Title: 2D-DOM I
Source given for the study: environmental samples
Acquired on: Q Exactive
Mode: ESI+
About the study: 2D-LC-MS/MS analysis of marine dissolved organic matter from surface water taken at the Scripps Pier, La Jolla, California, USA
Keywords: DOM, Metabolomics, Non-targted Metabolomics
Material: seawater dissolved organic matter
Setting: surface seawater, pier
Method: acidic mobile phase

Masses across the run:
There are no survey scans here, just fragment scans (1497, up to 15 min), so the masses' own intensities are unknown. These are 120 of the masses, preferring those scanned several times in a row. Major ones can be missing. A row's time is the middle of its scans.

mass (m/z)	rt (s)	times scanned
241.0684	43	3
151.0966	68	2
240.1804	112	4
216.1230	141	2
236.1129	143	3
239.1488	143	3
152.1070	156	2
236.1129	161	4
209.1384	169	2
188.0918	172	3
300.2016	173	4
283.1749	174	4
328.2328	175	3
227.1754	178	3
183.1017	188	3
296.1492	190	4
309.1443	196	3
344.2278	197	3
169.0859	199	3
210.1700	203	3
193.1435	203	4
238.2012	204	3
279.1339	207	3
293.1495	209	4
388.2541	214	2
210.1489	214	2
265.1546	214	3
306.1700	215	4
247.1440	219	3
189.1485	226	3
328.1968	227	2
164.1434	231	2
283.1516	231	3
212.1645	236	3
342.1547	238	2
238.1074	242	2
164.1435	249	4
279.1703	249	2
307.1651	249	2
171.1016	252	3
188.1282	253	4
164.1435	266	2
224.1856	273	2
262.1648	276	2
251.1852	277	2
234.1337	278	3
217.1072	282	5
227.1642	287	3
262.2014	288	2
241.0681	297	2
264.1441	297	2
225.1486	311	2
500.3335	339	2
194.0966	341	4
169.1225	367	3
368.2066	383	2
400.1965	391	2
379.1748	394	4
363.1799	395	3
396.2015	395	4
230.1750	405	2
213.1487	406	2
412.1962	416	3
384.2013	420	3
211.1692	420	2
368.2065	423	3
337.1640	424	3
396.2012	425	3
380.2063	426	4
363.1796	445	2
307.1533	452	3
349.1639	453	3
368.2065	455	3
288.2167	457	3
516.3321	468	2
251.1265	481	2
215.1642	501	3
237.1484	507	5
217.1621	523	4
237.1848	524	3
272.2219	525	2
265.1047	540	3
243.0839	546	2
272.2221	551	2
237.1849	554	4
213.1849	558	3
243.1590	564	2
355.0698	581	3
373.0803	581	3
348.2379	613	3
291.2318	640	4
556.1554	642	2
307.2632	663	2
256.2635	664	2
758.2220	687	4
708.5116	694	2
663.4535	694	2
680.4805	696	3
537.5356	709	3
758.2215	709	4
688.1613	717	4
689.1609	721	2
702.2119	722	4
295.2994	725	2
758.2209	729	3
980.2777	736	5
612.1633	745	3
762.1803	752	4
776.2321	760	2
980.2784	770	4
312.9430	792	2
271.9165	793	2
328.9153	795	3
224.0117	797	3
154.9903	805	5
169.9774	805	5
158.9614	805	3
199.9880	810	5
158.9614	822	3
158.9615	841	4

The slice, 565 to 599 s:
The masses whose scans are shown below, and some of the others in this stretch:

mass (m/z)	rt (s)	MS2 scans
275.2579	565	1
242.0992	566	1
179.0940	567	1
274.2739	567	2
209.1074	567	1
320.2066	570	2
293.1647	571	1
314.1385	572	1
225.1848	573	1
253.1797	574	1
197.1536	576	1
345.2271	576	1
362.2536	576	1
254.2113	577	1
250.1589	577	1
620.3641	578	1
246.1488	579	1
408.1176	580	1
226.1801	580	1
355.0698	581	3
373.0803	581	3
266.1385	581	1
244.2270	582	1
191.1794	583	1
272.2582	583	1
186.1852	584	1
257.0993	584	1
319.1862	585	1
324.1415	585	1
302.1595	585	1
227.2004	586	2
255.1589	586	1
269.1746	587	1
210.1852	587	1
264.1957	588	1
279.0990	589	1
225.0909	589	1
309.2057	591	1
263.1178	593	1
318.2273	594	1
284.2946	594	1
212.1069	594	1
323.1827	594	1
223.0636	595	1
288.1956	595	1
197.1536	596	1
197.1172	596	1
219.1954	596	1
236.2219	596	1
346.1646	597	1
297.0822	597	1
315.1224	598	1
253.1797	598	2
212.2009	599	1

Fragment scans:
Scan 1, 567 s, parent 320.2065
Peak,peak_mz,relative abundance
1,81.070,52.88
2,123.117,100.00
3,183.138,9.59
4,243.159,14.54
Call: The ion is C15H30NO6+.
Peak formulas, by exact mass: 81.070 C6H9+ | 123.117 C9H15+ | 183.138 C11H19O2+ | 243.159 C13H23O4+

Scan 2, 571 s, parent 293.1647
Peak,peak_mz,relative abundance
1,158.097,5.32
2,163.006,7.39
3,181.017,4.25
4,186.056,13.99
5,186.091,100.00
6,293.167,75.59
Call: The ion is C19H21N2O+.
Peak formulas, by exact mass: 158.097 C11H12N+ | 186.091 C12H12NO+ | 293.167 C19H21N2O+ (precursor)

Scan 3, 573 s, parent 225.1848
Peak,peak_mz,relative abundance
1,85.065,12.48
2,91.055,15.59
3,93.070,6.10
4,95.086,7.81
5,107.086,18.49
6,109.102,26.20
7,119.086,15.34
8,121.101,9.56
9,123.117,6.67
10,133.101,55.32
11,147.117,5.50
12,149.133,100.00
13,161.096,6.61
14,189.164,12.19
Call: Ion C14H25O2+, likely [M+H]+ of C14H24O2; structure open.
Peak formulas, by exact mass: 85.065 C5H9O+ | 91.055 C7H7+ | 93.070 C7H9+ | 95.086 C7H11+ | 107.086 C8H11+ | 109.102 C8H13+ | 119.086 C9H11+ | 121.101 C9H13+ | 123.117 C9H15+ | 147.117 C11H15+ | 149.133 C11H17+ | 189.164 C14H21+

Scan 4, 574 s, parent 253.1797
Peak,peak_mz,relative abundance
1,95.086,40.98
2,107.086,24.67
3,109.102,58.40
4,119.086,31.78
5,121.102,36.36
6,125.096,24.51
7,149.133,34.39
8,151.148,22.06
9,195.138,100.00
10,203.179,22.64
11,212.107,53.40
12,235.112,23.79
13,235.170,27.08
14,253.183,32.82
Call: The ion is C15H25O3+.
Peak formulas, by exact mass: 95.086 C7H11+ | 107.086 C8H11+ | 109.102 C8H13+ | 119.086 C9H11+ | 121.102 C9H13+ | 125.096 C8H13O+ | 149.133 C11H17+ | 151.148 C11H19+ | 195.138 C12H19O2+ | 235.170 C15H23O2+ | 253.183 C15H25O3+ (precursor)

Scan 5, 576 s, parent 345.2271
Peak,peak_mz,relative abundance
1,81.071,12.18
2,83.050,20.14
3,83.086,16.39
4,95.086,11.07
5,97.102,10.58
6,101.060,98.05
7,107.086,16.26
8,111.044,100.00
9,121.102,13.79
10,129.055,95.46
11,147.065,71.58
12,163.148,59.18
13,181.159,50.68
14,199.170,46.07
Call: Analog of 3-hydroxylauroyl glutamic acid (CCCCCCCCCC(O)CC(=O)NC(CCC(=O)O)C(=O)O); mass difference -0.9952, +CH -N. So [M+H]+ of C18H32O6. Treat the relationship as a lead only.
Peak formulas, by exact mass: 81.071 C6H9+ | 83.050 C5H7O+ | 83.086 C6H11+ | 95.086 C7H11+ | 97.102 C7H13+ | 101.060 C5H9O2+ | 107.086 C8H11+ | 121.102 C9H13+ | 129.055 C6H9O3+ | 147.065 C6H11O4+ | 163.148 C12H19+ | 181.159 C12H21O+

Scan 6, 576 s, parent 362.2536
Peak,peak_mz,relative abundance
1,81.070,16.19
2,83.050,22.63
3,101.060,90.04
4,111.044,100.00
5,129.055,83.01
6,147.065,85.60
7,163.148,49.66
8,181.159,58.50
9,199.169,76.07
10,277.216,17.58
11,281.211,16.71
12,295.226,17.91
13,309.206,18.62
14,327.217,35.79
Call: Appears at about the same time as scan 5, and together they fit one molecule, C18H32O6, as [M+H]+ there and [M+NH4]+ here. So this ion is probably C18H36NO6+.
Chance of each structure for C18H32O6 [M+NH4]+: O=C(O)CCCCCCCCCCCOC(=O)CCCCC(=O)O (in silico) 12% | other 88%
Peak formulas, by exact mass: 81.070 C6H9+ | 83.050 C5H7O+ | 101.060 C5H9O2+ | 111.044 C6H7O2+ | 129.055 C6H9O3+ | 147.065 C6H11O4+ | 163.148 C12H19+ | 181.159 C12H21O+ | 199.169 C12H23O2+ | 281.211 C17H29O3+ | 309.206 C18H29O4+ | 327.217 C18H31O5+

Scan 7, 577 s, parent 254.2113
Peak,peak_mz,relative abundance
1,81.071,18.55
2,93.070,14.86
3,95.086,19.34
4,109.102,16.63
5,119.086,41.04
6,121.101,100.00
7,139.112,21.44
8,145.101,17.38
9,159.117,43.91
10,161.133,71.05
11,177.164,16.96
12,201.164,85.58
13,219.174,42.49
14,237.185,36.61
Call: The ion is C15H28NO2+.
Peak formulas, by exact mass: 81.071 C6H9+ | 93.070 C7H9+ | 95.086 C7H11+ | 109.102 C8H13+ | 119.086 C9H11+ | 121.101 C9H13+ | 139.112 C9H15O+ | 159.117 C12H15+ | 161.133 C12H17+ | 177.164 C13H21+ | 201.164 C15H21+ | 219.174 C15H23O+ | 237.185 C15H25O2+

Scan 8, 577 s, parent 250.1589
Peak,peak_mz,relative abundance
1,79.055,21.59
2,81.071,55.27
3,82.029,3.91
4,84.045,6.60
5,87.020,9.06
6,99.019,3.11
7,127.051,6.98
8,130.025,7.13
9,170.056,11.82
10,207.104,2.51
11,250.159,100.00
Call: Formula candidates: C18H20N+ 0.91. The first would be C18H19N as [M+H]+. Assuming C18H20N+: fragment formulas: 81.071 C6H9+, 79.055 C6H7+. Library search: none.

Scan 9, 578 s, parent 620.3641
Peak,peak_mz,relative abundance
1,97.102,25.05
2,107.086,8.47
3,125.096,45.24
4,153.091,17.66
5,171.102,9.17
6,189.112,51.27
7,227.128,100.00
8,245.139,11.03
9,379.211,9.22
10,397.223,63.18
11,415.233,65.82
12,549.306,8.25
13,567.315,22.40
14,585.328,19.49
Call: Best ion formula, uncertain: C30H54NO12+.
Peak formulas, by exact mass: 97.102 C7H13+ | 107.086 C8H11+ | 125.096 C8H13O+ | 153.091 C9H13O2+ | 171.102 C9H15O3+ | 189.112 C9H17O4+ | 227.128 C12H19O4+ | 245.139 C12H21O5+ | 397.223 C21H33O7+ | 415.233 C21H35O8+ | 549.306 C30H45O9+ | 585.328 C30H49O11+

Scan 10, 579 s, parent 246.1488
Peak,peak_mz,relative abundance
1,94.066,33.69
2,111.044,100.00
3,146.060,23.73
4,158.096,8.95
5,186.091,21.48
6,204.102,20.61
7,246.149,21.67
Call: Ion C15H20NO2+, likely [M+H]+ of C15H19NO2; structure open.
Peak formulas, by exact mass: 94.066 C6H8N+ | 111.044 C6H7O2+ | 146.060 C9H8NO+ | 158.096 C11H12N+ | 186.091 C12H12NO+ | 204.102 C12H14NO2+ | 246.149 C15H20NO2+ (precursor)

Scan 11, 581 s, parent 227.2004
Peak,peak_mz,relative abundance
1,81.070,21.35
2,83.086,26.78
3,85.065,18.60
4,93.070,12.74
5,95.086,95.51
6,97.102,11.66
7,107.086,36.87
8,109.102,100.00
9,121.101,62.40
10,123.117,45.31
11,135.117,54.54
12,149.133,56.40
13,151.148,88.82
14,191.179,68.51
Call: The ion is C14H27O2+.
Peak formulas, by exact mass: 81.070 C6H9+ | 83.086 C6H11+ | 85.065 C5H9O+ | 93.070 C7H9+ | 95.086 C7H11+ | 97.102 C7H13+ | 107.086 C8H11+ | 109.102 C8H13+ | 121.101 C9H13+ | 123.117 C9H15+ | 149.133 C11H17+ | 151.148 C11H19+ | 191.179 C14H23+

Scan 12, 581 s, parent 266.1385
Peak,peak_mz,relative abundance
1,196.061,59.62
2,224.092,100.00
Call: The ion is C14H20NO4+.
Peak formulas, by exact mass: 196.061 C9H10NO4+ | 224.092 C11H14NO4+

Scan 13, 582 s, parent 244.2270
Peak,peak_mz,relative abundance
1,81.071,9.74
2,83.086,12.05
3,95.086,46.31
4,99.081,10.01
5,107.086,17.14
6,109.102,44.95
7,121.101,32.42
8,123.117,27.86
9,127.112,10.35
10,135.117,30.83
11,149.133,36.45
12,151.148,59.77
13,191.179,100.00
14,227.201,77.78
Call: The ion is C14H30NO2+.
Peak formulas, by exact mass: 81.071 C6H9+ | 83.086 C6H11+ | 95.086 C7H11+ | 99.081 C6H11O+ | 107.086 C8H11+ | 109.102 C8H13+ | 121.101 C9H13+ | 123.117 C9H15+ | 127.112 C8H15O+ | 149.133 C11H17+ | 151.148 C11H19+ | 191.179 C14H23+ | 227.201 C14H27O2+

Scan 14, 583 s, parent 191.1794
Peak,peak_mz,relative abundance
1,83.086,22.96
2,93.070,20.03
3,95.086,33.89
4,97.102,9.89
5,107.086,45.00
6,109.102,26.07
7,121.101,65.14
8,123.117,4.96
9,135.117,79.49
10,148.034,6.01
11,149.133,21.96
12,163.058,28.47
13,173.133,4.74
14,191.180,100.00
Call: The ion is C14H23+.
Peak formulas, by exact mass: 83.086 C6H11+ | 93.070 C7H9+ | 95.086 C7H11+ | 97.102 C7H13+ | 107.086 C8H11+ | 109.102 C8H13+ | 121.101 C9H13+ | 123.117 C9H15+ | 135.117 C10H15+ | 149.133 C11H17+ | 191.180 C14H23+ (precursor)

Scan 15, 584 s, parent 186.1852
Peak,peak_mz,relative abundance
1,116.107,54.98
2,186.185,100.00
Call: Ion C11H24NO+, likely [M+H]+ of C11H23NO; structure open.
Peak formulas, by exact mass: 116.107 C6H14NO+ | 186.185 C11H24NO+ (precursor)

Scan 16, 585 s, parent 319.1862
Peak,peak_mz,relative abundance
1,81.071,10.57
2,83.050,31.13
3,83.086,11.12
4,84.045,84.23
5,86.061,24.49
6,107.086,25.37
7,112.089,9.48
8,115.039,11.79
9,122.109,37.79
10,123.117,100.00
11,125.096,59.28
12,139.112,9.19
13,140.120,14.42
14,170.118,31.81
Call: Best ion formula, uncertain: C14H27N2O6+. Another ion of the same compound would help confirm this.
Peak formulas, by exact mass: 81.071 C6H9+ | 83.050 C5H7O+ | 83.086 C6H11+ | 84.045 C4H6NO+ | 86.061 C4H8NO+ | 107.086 C8H11+ | 115.039 C5H7O3+ | 123.117 C9H15+ | 125.096 C8H13O+ | 139.112 C9H15O+ | 170.118 C9H16NO2+

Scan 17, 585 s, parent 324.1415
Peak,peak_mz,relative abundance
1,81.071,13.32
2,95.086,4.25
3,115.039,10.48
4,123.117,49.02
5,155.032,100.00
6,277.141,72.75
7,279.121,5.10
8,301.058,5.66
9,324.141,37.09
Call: Ion C14H23NNaO6+, likely [M+Na]+ of C14H23NO6; structure open.
Peak formulas, by exact mass: 81.071 C6H9+ | 95.086 C7H11+ | 115.039 C5H7O3+ | 123.117 C9H15+ | 155.032 C5H8NaO4+ | 279.121 C13H20NaO5+ | 324.141 C14H23NNaO6+ (precursor)

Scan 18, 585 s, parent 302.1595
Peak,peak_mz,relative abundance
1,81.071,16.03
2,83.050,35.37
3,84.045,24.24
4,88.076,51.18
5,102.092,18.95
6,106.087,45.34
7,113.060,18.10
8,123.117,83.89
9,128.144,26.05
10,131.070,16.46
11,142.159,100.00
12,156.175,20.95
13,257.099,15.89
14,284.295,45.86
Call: Elutes with scan 17, and the two masses fit one molecule, C14H23NO6, as [M+Na]+ there and [M+H]+ here. The ion is then C14H24NO6+.
Peak formulas, by exact mass: 81.071 C6H9+ | 83.050 C5H7O+ | 113.060 C6H9O2+ | 123.117 C9H15+ | 131.070 C6H11O3+ | 156.175 C10H22N+

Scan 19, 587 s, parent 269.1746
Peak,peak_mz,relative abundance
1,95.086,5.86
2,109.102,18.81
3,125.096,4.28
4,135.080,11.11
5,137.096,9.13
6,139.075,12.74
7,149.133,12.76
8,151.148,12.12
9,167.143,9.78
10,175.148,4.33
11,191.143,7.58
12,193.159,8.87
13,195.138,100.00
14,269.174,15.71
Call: The ion is C15H25O4+.
Peak formulas, by exact mass: 95.086 C7H11+ | 109.102 C8H13+ | 125.096 C8H13O+ | 135.080 C9H11O+ | 137.096 C9H13O+ | 139.075 C8H11O2+ | 149.133 C11H17+ | 151.148 C11H19+ | 167.143 C11H19O+ | 175.148 C13H19+ | 191.143 C13H19O+ | 193.159 C13H21O+ | 195.138 C12H19O2+ | 269.174 C15H25O4+ (precursor)

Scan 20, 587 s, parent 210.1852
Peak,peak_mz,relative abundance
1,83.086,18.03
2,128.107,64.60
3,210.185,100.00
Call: The ion is C13H24NO+.
Chance of each structure for C13H23NO [M+H]+: N,N-dicyclohexylformamide, O=CN(C1CCCCC1)C1CCCCC1 22% | N-cyclohexylcyclohexanecarboxamide, O=C(NC1CCCCC1)C1CCCCC1 5% | other 73%
Peak formulas, by exact mass: 83.086 C6H11+ | 128.107 C7H14NO+ | 210.185 C13H24NO+ (precursor)

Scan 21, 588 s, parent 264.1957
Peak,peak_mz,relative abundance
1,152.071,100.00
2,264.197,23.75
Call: Ion C16H26NO2+, likely [M+H]+ of C16H25NO2; structure open.
Peak formulas, by exact mass: 152.071 C8H10NO2+ | 264.197 C16H26NO2+ (precursor)

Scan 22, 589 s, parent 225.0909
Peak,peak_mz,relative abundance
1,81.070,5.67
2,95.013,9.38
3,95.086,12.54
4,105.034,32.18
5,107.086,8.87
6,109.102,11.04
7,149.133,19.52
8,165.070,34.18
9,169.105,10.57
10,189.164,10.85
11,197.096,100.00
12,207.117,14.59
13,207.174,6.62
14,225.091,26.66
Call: The ion is C15H13O2+.
Peak formulas, by exact mass: 95.013 C5H3O2+ | 105.034 C7H5O+ | 165.070 C13H9+ | 197.096 C14H13O+ | 225.091 C15H13O2+ (precursor)

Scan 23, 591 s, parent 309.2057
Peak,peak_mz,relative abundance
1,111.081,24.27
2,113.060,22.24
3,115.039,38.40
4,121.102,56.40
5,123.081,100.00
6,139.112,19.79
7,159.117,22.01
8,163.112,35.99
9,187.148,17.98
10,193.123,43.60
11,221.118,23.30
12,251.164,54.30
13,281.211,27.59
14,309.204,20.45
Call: Best ion formula, uncertain: C18H29O4+.
Peak formulas, by exact mass: 111.081 C7H11O+ | 113.060 C6H9O2+ | 115.039 C5H7O3+ | 121.102 C9H13+ | 123.081 C8H11O+ | 139.112 C9H15O+ | 159.117 C12H15+ | 163.112 C11H15O+ | 187.148 C14H19+ | 193.123 C12H17O2+ | 221.118 C13H17O3+ | 251.164 C15H23O3+ | 309.204 C18H29O4+ (precursor)

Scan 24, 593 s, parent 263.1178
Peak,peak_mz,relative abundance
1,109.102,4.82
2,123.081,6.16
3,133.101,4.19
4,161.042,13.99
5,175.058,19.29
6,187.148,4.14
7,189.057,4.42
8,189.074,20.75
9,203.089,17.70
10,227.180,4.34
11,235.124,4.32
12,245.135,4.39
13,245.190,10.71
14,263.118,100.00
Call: Losses from the precursor: CO to 235.124. By mass alone: 133.101 C10H13+, 123.081 C8H11O+, 109.102 C8H13+. No confident formula. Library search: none.

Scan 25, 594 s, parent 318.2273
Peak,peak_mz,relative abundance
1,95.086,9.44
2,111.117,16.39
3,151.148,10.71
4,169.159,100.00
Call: Ion C16H32NO5+, likely [M+NH4]+ of C16H28O5; structure open.
Peak formulas, by exact mass: 95.086 C7H11+ | 111.117 C8H15+ | 151.148 C11H19+ | 169.159 C11H21O+

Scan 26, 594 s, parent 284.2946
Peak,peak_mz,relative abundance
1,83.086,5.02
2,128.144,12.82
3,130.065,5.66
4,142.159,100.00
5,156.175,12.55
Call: The ion is C18H38NO+.
Peak formulas, by exact mass: 83.086 C6H11+ | 128.144 C8H18N+ | 142.159 C9H20N+ | 156.175 C10H22N+

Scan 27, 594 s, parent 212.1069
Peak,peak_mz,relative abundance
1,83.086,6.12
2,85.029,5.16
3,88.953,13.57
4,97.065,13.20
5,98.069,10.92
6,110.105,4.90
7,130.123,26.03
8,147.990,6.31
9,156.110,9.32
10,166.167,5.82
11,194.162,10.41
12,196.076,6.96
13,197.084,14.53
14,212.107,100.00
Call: The ion is C14H14NO+. This scan alone may not settle the call.

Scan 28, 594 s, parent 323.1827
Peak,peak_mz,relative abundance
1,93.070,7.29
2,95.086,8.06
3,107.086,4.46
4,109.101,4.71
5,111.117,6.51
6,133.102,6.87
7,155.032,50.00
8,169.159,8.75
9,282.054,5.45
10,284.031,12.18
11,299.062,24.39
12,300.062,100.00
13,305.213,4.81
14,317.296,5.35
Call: Comes out with scan 25, and together they fit one molecule, C16H28O5, as [M+NH4]+ there and [M+Na]+ here. So this ion is probably C16H28NaO5+.

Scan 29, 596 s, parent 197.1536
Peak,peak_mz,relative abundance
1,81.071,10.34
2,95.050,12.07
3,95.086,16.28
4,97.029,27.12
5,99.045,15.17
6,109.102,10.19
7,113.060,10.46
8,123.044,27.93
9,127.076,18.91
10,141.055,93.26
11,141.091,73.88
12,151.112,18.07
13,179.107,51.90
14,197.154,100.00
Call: Ion C12H21O2+, likely [M+H]+ of C12H20O2; structure open.
Peak formulas, by exact mass: 81.071 C6H9+ | 95.050 C6H7O+ | 95.086 C7H11+ | 97.029 C5H5O2+ | 99.045 C5H7O2+ | 109.102 C8H13+ | 113.060 C6H9O2+ | 127.076 C7H11O2+ | 141.091 C8H13O2+ | 151.112 C10H15O+ | 197.154 C12H21O2+ (precursor)

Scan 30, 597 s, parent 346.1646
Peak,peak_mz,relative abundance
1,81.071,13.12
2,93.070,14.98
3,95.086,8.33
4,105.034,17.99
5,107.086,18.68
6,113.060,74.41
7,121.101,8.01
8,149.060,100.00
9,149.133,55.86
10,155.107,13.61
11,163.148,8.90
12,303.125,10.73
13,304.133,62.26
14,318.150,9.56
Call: Best ion formula, uncertain: C19H24NO5+.
Peak formulas, by exact mass: 81.071 C6H9+ | 93.070 C7H9+ | 95.086 C7H11+ | 105.034 C7H5O+ | 107.086 C8H11+ | 113.060 C6H9O2+ | 121.101 C9H13+ | 149.060 C9H9O2+ | 149.133 C11H17+ | 155.107 C9H15O2+ | 163.148 C12H19+

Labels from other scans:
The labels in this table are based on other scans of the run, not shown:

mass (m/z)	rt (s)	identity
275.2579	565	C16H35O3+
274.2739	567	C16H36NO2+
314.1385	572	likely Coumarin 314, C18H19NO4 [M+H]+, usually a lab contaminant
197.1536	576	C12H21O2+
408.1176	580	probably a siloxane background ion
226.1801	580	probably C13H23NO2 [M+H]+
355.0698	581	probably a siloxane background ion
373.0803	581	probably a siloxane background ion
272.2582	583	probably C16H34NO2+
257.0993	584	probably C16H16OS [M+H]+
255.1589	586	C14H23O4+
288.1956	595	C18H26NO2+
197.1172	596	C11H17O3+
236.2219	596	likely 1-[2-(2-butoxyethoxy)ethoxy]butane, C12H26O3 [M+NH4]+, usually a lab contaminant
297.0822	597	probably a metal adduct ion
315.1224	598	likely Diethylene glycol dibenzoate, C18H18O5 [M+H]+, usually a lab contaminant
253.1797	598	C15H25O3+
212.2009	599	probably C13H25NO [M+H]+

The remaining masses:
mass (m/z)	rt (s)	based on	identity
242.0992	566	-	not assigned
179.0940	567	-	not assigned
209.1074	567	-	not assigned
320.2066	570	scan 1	C15H30NO6+
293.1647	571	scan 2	C19H21N2O+
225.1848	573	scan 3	probably C14H24O2 [M+H]+
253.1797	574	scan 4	C15H25O3+
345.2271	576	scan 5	probably C18H32O6 [M+H]+
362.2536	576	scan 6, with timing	probably [M+NH4]+ of the molecule that gives 345.2271 (C18H32O6)
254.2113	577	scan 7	C15H28NO2+
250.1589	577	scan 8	not assigned
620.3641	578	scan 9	tentatively C30H54NO12+
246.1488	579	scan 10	probably C15H19NO2 [M+H]+
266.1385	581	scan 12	C14H20NO4+
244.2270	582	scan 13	C14H30NO2+
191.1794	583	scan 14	C14H23+
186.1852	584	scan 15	probably C11H23NO [M+H]+
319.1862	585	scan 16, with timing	probably [M+NH4]+ of the molecule that gives 324.1415 (C14H23NO6)
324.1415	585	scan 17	probably C14H23NO6 [M+Na]+
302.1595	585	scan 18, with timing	probably [M+H]+ of the molecule that gives 324.1415 (C14H23NO6)
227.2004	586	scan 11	C14H27O2+
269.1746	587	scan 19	C15H25O4+
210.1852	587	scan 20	C13H24NO+
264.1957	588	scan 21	probably C16H25NO2 [M+H]+
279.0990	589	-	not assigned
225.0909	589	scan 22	C15H13O2+
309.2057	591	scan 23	tentatively C18H29O4+
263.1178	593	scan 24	not assigned
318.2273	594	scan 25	probably C16H28O5 [M+NH4]+
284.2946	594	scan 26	C18H38NO+
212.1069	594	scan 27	probably C14H14NO+
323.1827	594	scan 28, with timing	probably [M+Na]+ of the molecule that gives 318.2273 (C16H28O5)
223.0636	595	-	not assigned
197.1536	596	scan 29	probably C12H20O2 [M+H]+
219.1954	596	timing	probably [M+H]+ of the molecule that gives 236.2219 (likely 1-[2-(2-butoxyethoxy)ethoxy]butane), usually a lab contaminant
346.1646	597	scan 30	tentatively C19H24NO5+

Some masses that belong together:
- At 576 s, 2 masses probably come from one molecule, C18H32O6: 345.2271 [M+H]+ and 362.2536 [M+NH4]+.
- At 585 s, 3 masses probably come from one molecule, C14H23NO6: 324.1415 [M+Na]+, 302.1595 [M+H]+ and 319.1862 [M+NH4]+.
- At 594 s, 2 masses probably come from one molecule, C16H28O5: 318.2273 [M+NH4]+ and 323.1827 [M+Na]+.
- At 596 s, 2 masses probably come from one molecule, likely 1-[2-(2-butoxyethoxy)ethoxy]butane (C12H26O3), usually a lab contaminant: 236.2219 [M+NH4]+ and 219.1954 [M+H]+.